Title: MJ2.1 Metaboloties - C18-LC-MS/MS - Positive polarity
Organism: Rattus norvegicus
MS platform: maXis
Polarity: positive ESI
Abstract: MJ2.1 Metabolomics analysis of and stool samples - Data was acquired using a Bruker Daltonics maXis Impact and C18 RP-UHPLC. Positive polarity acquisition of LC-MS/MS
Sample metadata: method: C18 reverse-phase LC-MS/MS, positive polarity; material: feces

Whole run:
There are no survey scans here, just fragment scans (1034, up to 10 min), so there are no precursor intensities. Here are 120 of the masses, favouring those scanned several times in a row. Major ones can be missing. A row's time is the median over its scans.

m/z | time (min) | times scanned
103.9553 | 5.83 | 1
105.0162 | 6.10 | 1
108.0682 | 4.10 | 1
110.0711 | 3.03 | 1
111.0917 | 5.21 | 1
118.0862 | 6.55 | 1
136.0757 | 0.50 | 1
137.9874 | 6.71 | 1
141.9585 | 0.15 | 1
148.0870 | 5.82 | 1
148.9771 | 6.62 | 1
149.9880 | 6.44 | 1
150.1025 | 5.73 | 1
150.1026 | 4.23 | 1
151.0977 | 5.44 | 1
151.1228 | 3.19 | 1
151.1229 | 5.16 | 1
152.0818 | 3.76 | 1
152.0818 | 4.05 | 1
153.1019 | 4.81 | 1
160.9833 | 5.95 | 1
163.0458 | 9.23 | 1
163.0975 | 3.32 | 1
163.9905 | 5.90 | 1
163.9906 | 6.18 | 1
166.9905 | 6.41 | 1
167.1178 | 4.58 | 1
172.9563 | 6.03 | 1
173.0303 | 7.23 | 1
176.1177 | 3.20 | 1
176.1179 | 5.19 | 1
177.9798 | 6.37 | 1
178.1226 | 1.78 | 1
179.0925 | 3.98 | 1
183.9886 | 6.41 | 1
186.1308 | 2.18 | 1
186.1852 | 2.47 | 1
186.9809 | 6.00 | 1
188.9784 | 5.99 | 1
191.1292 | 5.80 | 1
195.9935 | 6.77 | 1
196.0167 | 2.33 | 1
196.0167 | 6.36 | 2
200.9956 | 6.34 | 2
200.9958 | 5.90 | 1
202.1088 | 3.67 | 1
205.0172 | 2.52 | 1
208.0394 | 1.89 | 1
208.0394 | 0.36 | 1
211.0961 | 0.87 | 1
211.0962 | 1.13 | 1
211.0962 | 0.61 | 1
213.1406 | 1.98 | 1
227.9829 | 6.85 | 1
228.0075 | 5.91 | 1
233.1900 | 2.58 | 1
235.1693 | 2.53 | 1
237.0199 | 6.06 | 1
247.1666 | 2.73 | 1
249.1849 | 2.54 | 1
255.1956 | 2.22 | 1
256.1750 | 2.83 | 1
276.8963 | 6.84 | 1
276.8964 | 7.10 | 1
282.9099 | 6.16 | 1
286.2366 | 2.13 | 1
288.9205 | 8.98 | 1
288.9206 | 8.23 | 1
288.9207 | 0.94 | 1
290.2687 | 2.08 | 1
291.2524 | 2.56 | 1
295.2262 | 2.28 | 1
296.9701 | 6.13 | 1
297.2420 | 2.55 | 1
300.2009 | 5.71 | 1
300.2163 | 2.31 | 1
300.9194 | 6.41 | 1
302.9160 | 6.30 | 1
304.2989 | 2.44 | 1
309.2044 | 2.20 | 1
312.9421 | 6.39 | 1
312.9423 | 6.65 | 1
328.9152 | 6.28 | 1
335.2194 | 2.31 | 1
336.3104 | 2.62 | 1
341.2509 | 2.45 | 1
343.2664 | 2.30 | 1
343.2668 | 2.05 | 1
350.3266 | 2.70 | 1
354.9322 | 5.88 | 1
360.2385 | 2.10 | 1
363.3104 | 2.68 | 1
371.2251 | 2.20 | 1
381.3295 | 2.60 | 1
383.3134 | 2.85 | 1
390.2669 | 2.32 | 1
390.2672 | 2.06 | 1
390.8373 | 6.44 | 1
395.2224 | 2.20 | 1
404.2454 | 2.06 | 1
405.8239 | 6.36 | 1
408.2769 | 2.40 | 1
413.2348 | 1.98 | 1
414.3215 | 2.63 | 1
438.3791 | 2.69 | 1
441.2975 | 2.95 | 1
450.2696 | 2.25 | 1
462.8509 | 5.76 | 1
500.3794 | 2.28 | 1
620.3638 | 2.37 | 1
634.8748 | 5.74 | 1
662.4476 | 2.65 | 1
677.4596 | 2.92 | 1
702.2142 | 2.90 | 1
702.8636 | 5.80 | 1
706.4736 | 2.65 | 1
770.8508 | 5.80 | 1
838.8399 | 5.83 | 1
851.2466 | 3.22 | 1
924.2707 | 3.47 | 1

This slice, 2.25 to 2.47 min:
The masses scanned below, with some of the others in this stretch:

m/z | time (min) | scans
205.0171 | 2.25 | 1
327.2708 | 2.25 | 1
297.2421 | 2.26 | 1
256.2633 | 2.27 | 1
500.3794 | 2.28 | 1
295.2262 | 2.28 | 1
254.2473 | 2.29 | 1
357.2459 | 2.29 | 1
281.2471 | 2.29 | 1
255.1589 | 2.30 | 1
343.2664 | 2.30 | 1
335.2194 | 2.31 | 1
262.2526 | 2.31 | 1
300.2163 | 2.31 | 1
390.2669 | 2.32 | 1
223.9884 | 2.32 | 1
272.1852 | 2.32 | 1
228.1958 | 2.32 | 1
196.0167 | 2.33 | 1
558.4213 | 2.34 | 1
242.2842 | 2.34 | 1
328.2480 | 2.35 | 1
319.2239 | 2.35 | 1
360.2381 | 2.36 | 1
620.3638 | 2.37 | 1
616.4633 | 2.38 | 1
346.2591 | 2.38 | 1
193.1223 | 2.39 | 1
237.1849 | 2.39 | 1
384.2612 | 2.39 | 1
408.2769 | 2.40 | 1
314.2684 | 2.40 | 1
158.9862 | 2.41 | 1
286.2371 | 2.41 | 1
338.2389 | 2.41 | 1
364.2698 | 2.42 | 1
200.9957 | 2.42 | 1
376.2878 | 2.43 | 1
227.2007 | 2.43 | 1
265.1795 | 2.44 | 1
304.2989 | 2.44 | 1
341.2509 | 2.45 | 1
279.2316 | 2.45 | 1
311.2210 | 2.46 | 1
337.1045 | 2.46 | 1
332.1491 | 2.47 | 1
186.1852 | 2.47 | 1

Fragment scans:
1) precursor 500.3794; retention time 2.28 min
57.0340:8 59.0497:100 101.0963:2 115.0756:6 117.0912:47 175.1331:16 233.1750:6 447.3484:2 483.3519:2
PPG (8), CC(O)COC(C)COC(C)COC(C)COC(C)COC(C)COC(C)COC(C)CO or a close isomer (C24H50O9, [M+NH4]+). Confidence 0.98.
Peaks:
  m/z 233.1750 C12H25O4+
  m/z 175.1331 C9H19O3+
  m/z 117.0912 C6H13O2+
  m/z 115.0756 C6H11O2+
  m/z 59.0497 C3H7O+
  m/z 57.0340 C3H5O+
Possible structures for C24H50O9 [M+NH4]+ (probability):
  PPG (8), CC(O)COC(C)COC(C)COC(C)COC(C)COC(C)COC(C)COC(C)CO: 0.36
  CC(O)COC(C)COC(C)COC(C)COCC(C)OCC(C)OCC(C)OCC(C)O: 0.06
  not listed: 0.58

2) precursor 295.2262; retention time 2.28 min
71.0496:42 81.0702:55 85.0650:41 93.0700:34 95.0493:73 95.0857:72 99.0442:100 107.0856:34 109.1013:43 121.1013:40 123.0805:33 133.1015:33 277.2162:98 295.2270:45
The ion is C18H31O3+. Confidence 1.00.
Peaks:
  m/z 295.2270 C18H31O3+ precursor
  m/z 277.2162 C18H29O2+ (H2O lost)
  m/z 133.1015 C10H13+
  m/z 123.0805 C8H11O+
  m/z 121.1013 C9H13+
  m/z 109.1013 C8H13+
  m/z 107.0856 C8H11+
  m/z 99.0442 C5H7O2+
  m/z 95.0857 C7H11+
  m/z 95.0493 C6H7O+
  m/z 93.0700 C7H9+
  m/z 85.0650 C5H9O+
  m/z 81.0702 C6H9+
  m/z 71.0496 C4H7O+

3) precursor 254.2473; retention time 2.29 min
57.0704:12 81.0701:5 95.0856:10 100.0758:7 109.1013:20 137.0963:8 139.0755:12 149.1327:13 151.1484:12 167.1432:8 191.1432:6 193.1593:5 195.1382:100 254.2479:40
The ion is C16H32NO+. A better scan would help confirm this. Some main peaks are unassigned, so the spectrum may be mixed.

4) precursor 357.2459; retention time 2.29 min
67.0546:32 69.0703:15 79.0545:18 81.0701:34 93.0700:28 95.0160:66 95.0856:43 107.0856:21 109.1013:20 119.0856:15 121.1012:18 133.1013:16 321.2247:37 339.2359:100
Losses from the precursor: H2O to 339.2359, 2 H2O to 321.2247. Ranked ion formulas (unconfirmed): C20H37O3S+, score 0.69. Under C20H37O3S+: assigned ions: 339.2359 C20H35O2S+, 321.2247 C20H33OS+, 133.1013 C10H13+, 121.1012 C9H13+, 119.0856 C9H11+, 109.1013 C8H13+, 107.0856 C8H11+, 95.0856 C7H11+, 95.0160 C2H7O2S+, 93.0700 C7H9+, 81.0701 C6H9+, 79.0545 C6H7+, 69.0703 C5H9+, 67.0546 C5H7+.

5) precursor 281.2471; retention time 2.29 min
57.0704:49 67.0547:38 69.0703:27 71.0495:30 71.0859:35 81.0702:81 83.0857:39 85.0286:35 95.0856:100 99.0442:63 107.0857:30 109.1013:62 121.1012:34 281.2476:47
The ion is C18H33O2+. Confidence 1.00.
Peaks:
  m/z 281.2476 C18H33O2+ precursor
  m/z 121.1012 C9H13+
  m/z 109.1013 C8H13+
  m/z 107.0857 C8H11+
  m/z 99.0442 C5H7O2+
  m/z 95.0856 C7H11+
  m/z 85.0286 C4H5O2+
  m/z 83.0857 C6H11+
  m/z 81.0702 C6H9+
  m/z 71.0859 C5H11+
  m/z 71.0495 C4H7O+
  m/z 69.0703 C5H9+
  m/z 67.0547 C5H7+
  m/z 57.0704 C4H9+
Possible structures for C18H32O2 [M+H]+ (probability):
  octadec-9-ene-2,5-dione, CCCCCCCCC=CCCCC(=O)CCC(C)=O: 0.06
  not listed: 0.94

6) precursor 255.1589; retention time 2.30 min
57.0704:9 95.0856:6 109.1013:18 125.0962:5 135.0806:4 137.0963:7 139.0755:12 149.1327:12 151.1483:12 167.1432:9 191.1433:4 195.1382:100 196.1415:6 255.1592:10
The ion is C14H23O4+. Confidence 0.99.
Peaks:
  m/z 255.1592 C14H23O4+ precursor
  m/z 195.1382 C12H19O2+ (C2H4O2 lost)
  m/z 191.1433 C13H19O+ (CH2O2 + H2O lost)
  m/z 167.1432 C11H19O+ (C3H4O3 lost)
  m/z 151.1483 C11H19+
  m/z 149.1327 C11H17+
  m/z 139.0755 C8H11O2+
  m/z 137.0963 C9H13O+
  m/z 125.0962 C8H13O+
  m/z 109.1013 C8H13+
  m/z 95.0856 C7H11+
  m/z 57.0704 C4H9+

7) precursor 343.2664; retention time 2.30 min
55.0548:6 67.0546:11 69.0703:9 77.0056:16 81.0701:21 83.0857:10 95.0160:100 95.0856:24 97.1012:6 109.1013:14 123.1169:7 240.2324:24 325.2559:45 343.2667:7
C20H39O2S+; most likely C20H38O2S as [M+H]+. No structure assigned. Confidence 0.74.
Peaks:
  m/z 343.2667 C20H39O2S+ precursor
  m/z 325.2559 C20H37OS+ (H2O lost)
  m/z 123.1169 C9H15+
  m/z 109.1013 C8H13+
  m/z 97.1012 C7H13+
  m/z 95.0856 C7H11+
  m/z 95.0160 C2H7O2S+
  m/z 83.0857 C6H11+
  m/z 81.0701 C6H9+
  m/z 77.0056 C2H5OS+
  m/z 69.0703 C5H9+
  m/z 67.0546 C5H7+
  m/z 55.0548 C4H7+
Possible structures for C20H38O2S [M+H]+ (probability):
  CCCCCC=CCC=CCCCCCCCCS(=O)CCO (in silico): 0.18
  not listed: 0.82

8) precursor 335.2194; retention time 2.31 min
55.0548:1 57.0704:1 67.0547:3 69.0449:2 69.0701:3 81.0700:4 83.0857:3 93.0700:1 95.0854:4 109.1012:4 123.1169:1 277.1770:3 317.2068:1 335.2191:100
Ion formula probably C18H32NaO4+. Confidence 0.53.
Peaks:
  m/z 335.2191 C18H32NaO4+ precursor
  m/z 277.1770 C15H26NaO3+ (C3H6O lost)
  m/z 123.1169 C9H15+
  m/z 109.1012 C8H13+
  m/z 95.0854 C7H11+
  m/z 93.0700 C7H9+
  m/z 83.0857 C6H11+
  m/z 81.0700 C6H9+
  m/z 69.0701 C5H9+
  m/z 67.0547 C5H7+
  m/z 57.0704 C4H9+
  m/z 55.0548 C4H7+

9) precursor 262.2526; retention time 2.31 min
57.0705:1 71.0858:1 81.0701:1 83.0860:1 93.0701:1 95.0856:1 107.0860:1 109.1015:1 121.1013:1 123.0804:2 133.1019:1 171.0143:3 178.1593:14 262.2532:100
The ion is C18H32N+. Confidence 0.99.
Peaks:
  m/z 262.2532 C18H32N+ precursor
  m/z 178.1593 C12H20N+ (C6H12 lost)
  m/z 133.1019 C10H13+
  m/z 121.1013 C9H13+
  m/z 109.1015 C8H13+
  m/z 107.0860 C8H11+
  m/z 95.0856 C7H11+
  m/z 93.0701 C7H9+
  m/z 83.0860 C6H11+
  m/z 81.0701 C6H9+
  m/z 71.0858 C5H11+
  m/z 57.0705 C4H9+

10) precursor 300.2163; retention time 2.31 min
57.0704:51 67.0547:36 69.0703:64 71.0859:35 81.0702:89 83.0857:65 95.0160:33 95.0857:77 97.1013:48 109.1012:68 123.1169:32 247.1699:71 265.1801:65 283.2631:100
Ion formula probably C16H30NO4+. Confidence 0.59.
Peaks:
  m/z 265.1801 C16H25O3+ (H2O + NH3 lost)
  m/z 247.1699 C16H23O2+ (2 H2O + NH3 lost)
  m/z 123.1169 C9H15+
  m/z 109.1012 C8H13+
  m/z 97.1013 C7H13+
  m/z 95.0857 C7H11+
  m/z 83.0857 C6H11+
  m/z 81.0702 C6H9+
  m/z 71.0859 C5H11+
  m/z 69.0703 C5H9+
  m/z 67.0547 C5H7+
  m/z 57.0704 C4H9+

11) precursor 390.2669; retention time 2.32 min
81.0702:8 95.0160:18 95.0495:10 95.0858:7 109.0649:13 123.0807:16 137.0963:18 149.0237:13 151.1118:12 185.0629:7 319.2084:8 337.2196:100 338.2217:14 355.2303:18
Losses from the precursor: H2O + NH3 to 355.2303. Ranked ion formulas (unconfirmed): C20H40NO4S+, score 0.85. The first would be C20H39NO4S as [M+H]+. Under C20H40NO4S+: peaks explained: 355.2303 C20H35O3S+, 337.2196 C20H33O2S+, 319.2084 C20H31OS+, 185.0629 C9H13O2S+, 151.1118 C10H15O+, 137.0963 C9H13O+, 123.0807 C8H11O+, 109.0649 C7H9O+, 95.0858 C7H11+, 95.0495 C6H7O+, 95.0160 C2H7O2S+, 81.0702 C6H9+.

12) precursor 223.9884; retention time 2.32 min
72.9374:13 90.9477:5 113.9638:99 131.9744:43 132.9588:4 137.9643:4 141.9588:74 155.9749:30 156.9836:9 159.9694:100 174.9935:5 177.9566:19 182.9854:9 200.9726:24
Reads as inorganic or metal-containing ion. Confidence 0.80.

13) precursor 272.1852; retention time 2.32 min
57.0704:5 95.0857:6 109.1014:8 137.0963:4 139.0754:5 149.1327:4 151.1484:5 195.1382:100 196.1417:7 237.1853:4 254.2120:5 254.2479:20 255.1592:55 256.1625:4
C14H26NO4+; most likely C14H22O4 as [M+NH4]+. No structure assigned. Confidence 0.97.
Peaks:
  m/z 255.1592 C14H23O4+ (NH3 lost)
  m/z 195.1382 C12H19O2+ (C2H7NO2 lost)
  m/z 151.1484 C11H19+
  m/z 149.1327 C11H17+
  m/z 139.0754 C8H11O2+
  m/z 109.1014 C8H13+
  m/z 95.0857 C7H11+
  m/z 57.0704 C4H9+
Possible structures for C14H22O4 [M+NH4]+ (probability):
  CCC1(C(C)C)OC(=O)C(=C(C)OC(C)=O)C1C: 0.16
  CC(C)(C)CC(C)(C)C1=CC(=O)OC1CC(=O)O: 0.06
  CCC1(CC)OC(=O)C(=C(C)OC(C)=O)C1(C)C: 0.05
  not listed: 0.73

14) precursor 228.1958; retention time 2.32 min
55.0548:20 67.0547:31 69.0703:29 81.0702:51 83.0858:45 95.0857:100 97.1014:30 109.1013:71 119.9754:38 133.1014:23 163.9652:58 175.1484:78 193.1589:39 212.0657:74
The ion is C13H26NO2+. Confidence 1.00.
Peaks:
  m/z 193.1589 C13H21O+ (H2O + NH3 lost)
  m/z 175.1484 C13H19+ (2 H2O + NH3 lost)
  m/z 133.1014 C10H13+
  m/z 109.1013 C8H13+
  m/z 97.1014 C7H13+
  m/z 95.0857 C7H11+
  m/z 83.0858 C6H11+
  m/z 81.0702 C6H9+
  m/z 69.0703 C5H9+
  m/z 67.0547 C5H7+
  m/z 55.0548 C4H7+

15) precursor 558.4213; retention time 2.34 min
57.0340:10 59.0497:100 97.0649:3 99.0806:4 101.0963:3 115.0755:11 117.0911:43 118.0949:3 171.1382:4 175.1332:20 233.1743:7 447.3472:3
PPG (9), CC(O)COC(C)COC(C)COC(C)COC(C)COC(C)COC(C)COC(C)COC(C)CO or a close isomer (C27H56O10, [M+NH4]+). Confidence 0.92.
Peaks:
  m/z 233.1743 C12H25O4+
  m/z 175.1332 C9H19O3+
  m/z 171.1382 C10H19O2+
  m/z 117.0911 C6H13O2+
  m/z 115.0755 C6H11O2+
  m/z 59.0497 C3H7O+
  m/z 57.0340 C3H5O+
Possible structures for C27H56O10 [M+NH4]+ (probability):
  PPG (9), CC(O)COC(C)COC(C)COC(C)COC(C)COC(C)COC(C)COC(C)COC(C)CO: 0.48
  not listed: 0.52

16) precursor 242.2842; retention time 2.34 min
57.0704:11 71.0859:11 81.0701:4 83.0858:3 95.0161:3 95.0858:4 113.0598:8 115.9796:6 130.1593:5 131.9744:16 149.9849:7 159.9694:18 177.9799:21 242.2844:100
Ion formula probably C16H36N+.

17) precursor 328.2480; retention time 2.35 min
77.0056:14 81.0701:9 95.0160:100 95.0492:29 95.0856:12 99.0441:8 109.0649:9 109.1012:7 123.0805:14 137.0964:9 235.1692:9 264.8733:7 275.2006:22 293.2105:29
Ion formula probably C18H34NO4+. This spectrum alone may not be enough to confirm it.

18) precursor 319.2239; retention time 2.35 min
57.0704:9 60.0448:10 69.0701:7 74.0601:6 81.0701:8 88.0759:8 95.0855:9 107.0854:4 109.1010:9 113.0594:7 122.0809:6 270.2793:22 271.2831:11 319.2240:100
By mass alone: 122.0809 C4H12NO3+, 109.1010 C8H13+, 107.0854 C8H11+, 95.0855 C7H11+, 88.0759 C4H10NO+, 81.0701 C6H9+, 74.0601 C3H8NO+, 69.0701 C5H9+, 60.0448 C2H6NO+, 57.0704 C4H9+.

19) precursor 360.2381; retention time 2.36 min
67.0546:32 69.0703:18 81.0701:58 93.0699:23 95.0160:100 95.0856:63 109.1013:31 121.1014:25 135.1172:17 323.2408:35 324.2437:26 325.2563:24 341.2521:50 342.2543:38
By mass alone: 135.1172 C10H15+, 121.1014 C9H13+, 109.1013 C8H13+, 95.0856 C7H11+, 93.0699 C7H9+, 81.0701 C6H9+, 69.0703 C5H9+, 67.0546 C5H7+.

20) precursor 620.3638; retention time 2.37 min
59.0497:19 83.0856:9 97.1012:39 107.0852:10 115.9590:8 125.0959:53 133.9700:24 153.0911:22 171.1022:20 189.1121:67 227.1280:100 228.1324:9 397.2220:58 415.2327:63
Ion formula probably C30H54NO12+.
Peaks:
  m/z 415.2327 C21H35O8+
  m/z 397.2220 C21H33O7+
  m/z 227.1280 C12H19O4+
  m/z 189.1121 C9H17O4+
  m/z 171.1022 C9H15O3+
  m/z 153.0911 C9H13O2+
  m/z 125.0959 C8H13O+
  m/z 107.0852 C8H11+
  m/z 97.1012 C7H13+
  m/z 83.0856 C6H11+
  m/z 59.0497 C3H7O+

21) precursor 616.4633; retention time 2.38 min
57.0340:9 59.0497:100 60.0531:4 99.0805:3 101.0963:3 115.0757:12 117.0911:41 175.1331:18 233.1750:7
PPG (10), CC(O)COC(C)COC(C)COC(C)COC(C)COC(C)COC(C)COC(C)COC(C)COC(C)CO or a close isomer (C30H62O11, [M+NH4]+). Confidence 0.99.
Peaks:
  m/z 233.1750 C12H25O4+
  m/z 175.1331 C9H19O3+
  m/z 117.0911 C6H13O2+
  m/z 115.0757 C6H11O2+
  m/z 59.0497 C3H7O+
  m/z 57.0340 C3H5O+
Possible structures for C30H62O11 [M+NH4]+ (probability):
  PPG (10), CC(O)COC(C)COC(C)COC(C)COC(C)COC(C)COC(C)COC(C)COC(C)COC(C)CO: 0.41
  CC(O)COC(C)COC(C)COC(C)COC(C)COCC(C)OCC(C)OCC(C)OCC(C)OCC(C)O: 0.06
  not listed: 0.53

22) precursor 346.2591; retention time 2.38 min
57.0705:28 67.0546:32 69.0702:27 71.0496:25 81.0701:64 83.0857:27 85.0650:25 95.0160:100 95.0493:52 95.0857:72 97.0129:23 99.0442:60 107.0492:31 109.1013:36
The ion is C18H36NO5+. This ion alone may not settle the call. Confidence 0.96.
Peaks:
  m/z 109.1013 C8H13+
  m/z 107.0492 C7H7O+
  m/z 99.0442 C5H7O2+
  m/z 95.0857 C7H11+
  m/z 95.0493 C6H7O+
  m/z 85.0650 C5H9O+
  m/z 83.0857 C6H11+
  m/z 81.0701 C6H9+
  m/z 71.0496 C4H7O+
  m/z 69.0702 C5H9+
  m/z 67.0546 C5H7+
  m/z 57.0705 C4H9+

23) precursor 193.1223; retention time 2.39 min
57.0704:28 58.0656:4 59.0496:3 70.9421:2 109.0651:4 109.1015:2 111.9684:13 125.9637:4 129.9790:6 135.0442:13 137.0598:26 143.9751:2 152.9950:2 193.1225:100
C12H17O2+; most likely C12H16O2 as [M+H]+. No structure assigned. Confidence 0.79.
Peaks:
  m/z 193.1225 C12H17O2+ precursor
  m/z 137.0598 C8H9O2+ (C4H8 lost)
  m/z 135.0442 C8H7O2+ (C4H10 lost)
  m/z 109.1015 C8H13+ (C4H4O2 lost)
  m/z 109.0651 C7H9O+ (C5H8O lost)
  m/z 59.0496 C3H7O+
  m/z 57.0704 C4H9+
Possible structures for C12H16O2 [M+H]+ (probability):
  Isobutyl phenylacetate, CC(C)COC(=O)Cc1ccccc1: 0.19
  not listed: 0.81

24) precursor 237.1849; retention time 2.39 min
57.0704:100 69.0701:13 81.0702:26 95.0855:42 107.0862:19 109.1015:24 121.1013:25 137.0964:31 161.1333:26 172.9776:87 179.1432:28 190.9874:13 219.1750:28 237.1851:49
C15H25O2+; most likely C15H24O2 as [M+H]+. No structure assigned. Confidence 0.85.
Peaks:
  m/z 237.1851 C15H25O2+ precursor
  m/z 219.1750 C15H23O+ (H2O lost)
  m/z 179.1432 C12H19O+ (C3H6O lost)
  m/z 161.1333 C12H17+ (C3H8O2 lost)
  m/z 137.0964 C9H13O+
  m/z 121.1013 C9H13+
  m/z 109.1015 C8H13+
  m/z 107.0862 C8H11+
  m/z 95.0855 C7H11+
  m/z 81.0702 C6H9+
  m/z 69.0701 C5H9+
  m/z 57.0704 C4H9+

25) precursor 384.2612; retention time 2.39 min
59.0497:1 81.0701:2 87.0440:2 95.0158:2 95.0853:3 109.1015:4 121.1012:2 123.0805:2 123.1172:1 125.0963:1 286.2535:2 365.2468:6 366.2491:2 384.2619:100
By mass alone: 125.0963 C8H13O+, 123.1172 C9H15+, 123.0805 C8H11O+, 121.1012 C9H13+, 109.1015 C8H13+, 95.0853 C7H11+, 87.0440 C4H7O2+, 81.0701 C6H9+, 59.0497 C3H7O+.

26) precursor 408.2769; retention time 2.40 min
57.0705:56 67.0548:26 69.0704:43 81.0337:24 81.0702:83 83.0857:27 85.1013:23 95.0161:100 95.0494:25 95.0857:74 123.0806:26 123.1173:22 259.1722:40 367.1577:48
By mass alone: 123.1173 C9H15+, 123.0806 C8H11O+, 95.0857 C7H11+, 95.0494 C6H7O+, 85.1013 C6H13+, 83.0857 C6H11+, 81.0702 C6H9+, 81.0337 C5H5O+, 69.0704 C5H9+, 67.0548 C5H7+, 57.0705 C4H9+. Ranked ion formulas (unconfirmed): C20H42NO5S+, score 0.34.

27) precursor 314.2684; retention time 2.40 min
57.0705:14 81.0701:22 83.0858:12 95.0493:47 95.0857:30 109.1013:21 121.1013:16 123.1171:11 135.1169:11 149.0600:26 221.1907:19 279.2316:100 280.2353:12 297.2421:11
The ion is C18H36NO3+. Confidence 1.00.
Peaks:
  m/z 297.2421 C18H33O3+ (NH3 lost)
  m/z 279.2316 C18H31O2+ (H2O + NH3 lost)
  m/z 221.1907 C15H25O+
  m/z 135.1169 C10H15+
  m/z 123.1171 C9H15+
  m/z 121.1013 C9H13+
  m/z 109.1013 C8H13+
  m/z 95.0857 C7H11+
  m/z 95.0493 C6H7O+
  m/z 83.0858 C6H11+
  m/z 81.0701 C6H9+
  m/z 57.0705 C4H9+

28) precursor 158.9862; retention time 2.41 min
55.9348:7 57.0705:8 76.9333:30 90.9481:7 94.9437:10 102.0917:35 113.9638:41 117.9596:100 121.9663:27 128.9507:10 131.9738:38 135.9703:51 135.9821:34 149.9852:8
Reads as inorganic or metal-containing ion. Confidence 0.80.

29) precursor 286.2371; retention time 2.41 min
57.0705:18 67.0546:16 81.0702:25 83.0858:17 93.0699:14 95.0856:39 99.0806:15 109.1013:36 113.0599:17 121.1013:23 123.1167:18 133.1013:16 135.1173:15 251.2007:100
The ion is C16H32NO3+. Confidence 1.00.
Peaks:
  m/z 251.2007 C16H27O2+ (H2O + NH3 lost)
  m/z 135.1173 C10H15+
  m/z 133.1013 C10H13+
  m/z 123.1167 C9H15+
  m/z 121.1013 C9H13+
  m/z 113.0599 C6H9O2+
  m/z 109.1013 C8H13+
  m/z 99.0806 C6H11O+
  m/z 95.0856 C7H11+
  m/z 93.0699 C7H9+
  m/z 83.0858 C6H11+
  m/z 81.0702 C6H9+
  m/z 67.0546 C5H7+
  m/z 57.0705 C4H9+

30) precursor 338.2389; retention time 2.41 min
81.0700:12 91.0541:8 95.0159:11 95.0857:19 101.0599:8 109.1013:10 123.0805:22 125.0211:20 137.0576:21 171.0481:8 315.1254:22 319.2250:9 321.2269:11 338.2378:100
By mass alone: 123.0805 C8H11O+, 109.1013 C8H13+, 101.0599 C5H9O2+, 95.0857 C7H11+, 91.0541 C7H7+, 81.0700 C6H9+.

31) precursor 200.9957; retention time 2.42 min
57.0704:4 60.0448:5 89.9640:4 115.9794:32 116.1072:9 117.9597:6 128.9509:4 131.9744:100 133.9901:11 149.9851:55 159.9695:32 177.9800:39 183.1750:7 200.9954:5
Reads as inorganic or metal-containing ion. Confidence 0.80.

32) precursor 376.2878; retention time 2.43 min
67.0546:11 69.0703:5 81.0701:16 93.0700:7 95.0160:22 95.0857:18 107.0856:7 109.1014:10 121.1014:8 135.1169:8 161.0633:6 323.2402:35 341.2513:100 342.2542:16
Losses from the precursor: H2O + NH3 to 341.2513. Ranked ion formulas (unconfirmed): C20H42NO3S+, score 0.57. The first would be C20H41NO3S as [M+H]+. Under C20H42NO3S+: peaks explained: 341.2513 C20H37O2S+, 323.2402 C20H35OS+, 161.0633 C7H13O2S+, 135.1169 C10H15+, 121.1014 C9H13+, 109.1014 C8H13+, 107.0856 C8H11+, 95.0857 C7H11+, 95.0160 C2H7O2S+, 93.0700 C7H9+, 81.0701 C6H9+, 69.0703 C5H9+, 67.0546 C5H7+.

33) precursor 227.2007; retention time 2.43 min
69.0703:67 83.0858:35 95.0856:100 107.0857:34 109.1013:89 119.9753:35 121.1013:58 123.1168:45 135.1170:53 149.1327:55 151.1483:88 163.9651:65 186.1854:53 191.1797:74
C14H27O2+; most likely C14H26O2 as [M+H]+. No structure assigned. Confidence 0.92.
Peaks:
  m/z 191.1797 C14H23+ (2 H2O lost)
  m/z 151.1483 C11H19+ (C3H8O2 lost)
  m/z 149.1327 C11H17+
  m/z 123.1168 C9H15+
  m/z 121.1013 C9H13+
  m/z 109.1013 C8H13+
  m/z 107.0857 C8H11+
  m/z 95.0856 C7H11+
  m/z 83.0858 C6H11+
  m/z 69.0703 C5H9+

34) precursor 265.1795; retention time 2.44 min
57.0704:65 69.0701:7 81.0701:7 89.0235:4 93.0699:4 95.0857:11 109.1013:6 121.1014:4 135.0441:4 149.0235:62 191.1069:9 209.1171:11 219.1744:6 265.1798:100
C16H25O3+; most likely C16H24O3 as [M+H]+. No structure assigned. Confidence 0.94.
Peaks:
  m/z 265.1798 C16H25O3+ precursor
  m/z 219.1744 C15H23O+ (CH2O2 lost)
  m/z 209.1171 C12H17O3+ (C4H8 lost)
  m/z 191.1069 C12H15O2+ (C4H10O lost)
  m/z 135.0441 C8H7O2+
  m/z 121.1014 C9H13+
  m/z 109.1013 C8H13+
  m/z 95.0857 C7H11+
  m/z 93.0699 C7H9+
  m/z 89.0235 C3H5O3+
  m/z 81.0701 C6H9+
  m/z 69.0701 C5H9+
  m/z 57.0704 C4H9+
Possible structures for C16H24O3 [M+H]+ (probability):
  2-(3,5-ditert-butyl-4-hydroxyphenyl)acetic acid, CC(C)(C)c1cc(CC(=O)O)cc(C(C)(C)C)c1O: 0.07
  1-(3,5-ditert-butyl-4-hydroxyphenyl)-2-hydroxyethanone, CC(C)(C)c1cc(C(=O)CO)cc(C(C)(C)C)c1O (in silico): 0.05
  not listed: 0.88

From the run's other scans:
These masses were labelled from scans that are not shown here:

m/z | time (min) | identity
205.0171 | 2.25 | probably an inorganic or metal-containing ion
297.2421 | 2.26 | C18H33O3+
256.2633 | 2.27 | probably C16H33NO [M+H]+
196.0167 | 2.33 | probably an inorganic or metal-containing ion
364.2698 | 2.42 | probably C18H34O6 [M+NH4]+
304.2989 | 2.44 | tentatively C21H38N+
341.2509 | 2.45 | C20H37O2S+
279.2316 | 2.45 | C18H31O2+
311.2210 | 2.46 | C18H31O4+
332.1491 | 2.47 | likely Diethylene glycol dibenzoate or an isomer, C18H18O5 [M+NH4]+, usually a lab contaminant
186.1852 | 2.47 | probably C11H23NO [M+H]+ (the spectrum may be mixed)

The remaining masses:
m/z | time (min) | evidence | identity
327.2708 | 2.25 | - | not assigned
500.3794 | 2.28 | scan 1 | PPG (8) or an isomer, C24H50O9 [M+NH4]+, usually a lab contaminant
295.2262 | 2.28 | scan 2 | C18H31O3+
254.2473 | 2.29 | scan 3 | probably C16H32NO+ (the spectrum may be mixed)
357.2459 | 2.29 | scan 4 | not assigned
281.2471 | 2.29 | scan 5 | C18H33O2+
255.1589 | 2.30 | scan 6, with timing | probably [M+H]+ of the molecule that gives 272.1852 (C14H22O4)
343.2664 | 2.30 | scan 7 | probably C20H38O2S [M+H]+
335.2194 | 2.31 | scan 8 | tentatively C18H32NaO4+
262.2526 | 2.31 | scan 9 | C18H32N+
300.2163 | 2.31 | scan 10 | tentatively C16H30NO4+
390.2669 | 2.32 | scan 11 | not assigned
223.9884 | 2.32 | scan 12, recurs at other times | probably an inorganic or metal-containing ion (perhaps background, or a peak's tail)
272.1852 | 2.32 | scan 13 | probably C14H22O4 [M+NH4]+
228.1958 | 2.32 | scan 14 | C13H26NO2+
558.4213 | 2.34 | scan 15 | PPG (9) or an isomer, C27H56O10 [M+NH4]+, usually a lab contaminant
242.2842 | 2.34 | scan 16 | tentatively C16H36N+
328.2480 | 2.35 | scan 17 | tentatively C18H34NO4+
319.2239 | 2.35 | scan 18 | not assigned
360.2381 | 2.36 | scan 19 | not assigned
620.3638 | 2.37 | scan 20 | tentatively C30H54NO12+
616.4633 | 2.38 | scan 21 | PPG (10) or an isomer, C30H62O11 [M+NH4]+, usually a lab contaminant
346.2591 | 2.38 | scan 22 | probably C18H36NO5+
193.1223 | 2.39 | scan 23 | probably C12H16O2 [M+H]+
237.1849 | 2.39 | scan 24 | probably C15H24O2 [M+H]+
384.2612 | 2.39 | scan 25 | not assigned
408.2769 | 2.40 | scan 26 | not assigned
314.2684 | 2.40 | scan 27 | C18H36NO3+
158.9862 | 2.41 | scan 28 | probably an inorganic or metal-containing ion
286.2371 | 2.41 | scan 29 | C16H32NO3+
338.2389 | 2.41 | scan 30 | not assigned
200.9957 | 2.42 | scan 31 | probably an inorganic or metal-containing ion
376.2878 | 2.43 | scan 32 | not assigned
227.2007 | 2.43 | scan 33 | probably C14H26O2 [M+H]+
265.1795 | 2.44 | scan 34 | probably C16H24O3 [M+H]+
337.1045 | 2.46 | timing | probably [M+Na]+ of the molecule that gives 332.1491 (likely Diethylene glycol dibenzoate or an isomer), usually a lab contaminant

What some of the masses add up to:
- At 2.32 min, 2 masses probably come from one molecule, C14H22O4: 272.1852 [M+NH4]+ and 255.1589 [M+H]+.
- At 2.47 min, 2 masses probably come from one molecule, likely Diethylene glycol dibenzoate or an isomer (C18H18O5), usually a lab contaminant: 332.1491 [M+NH4]+ and 337.1045 [M+Na]+.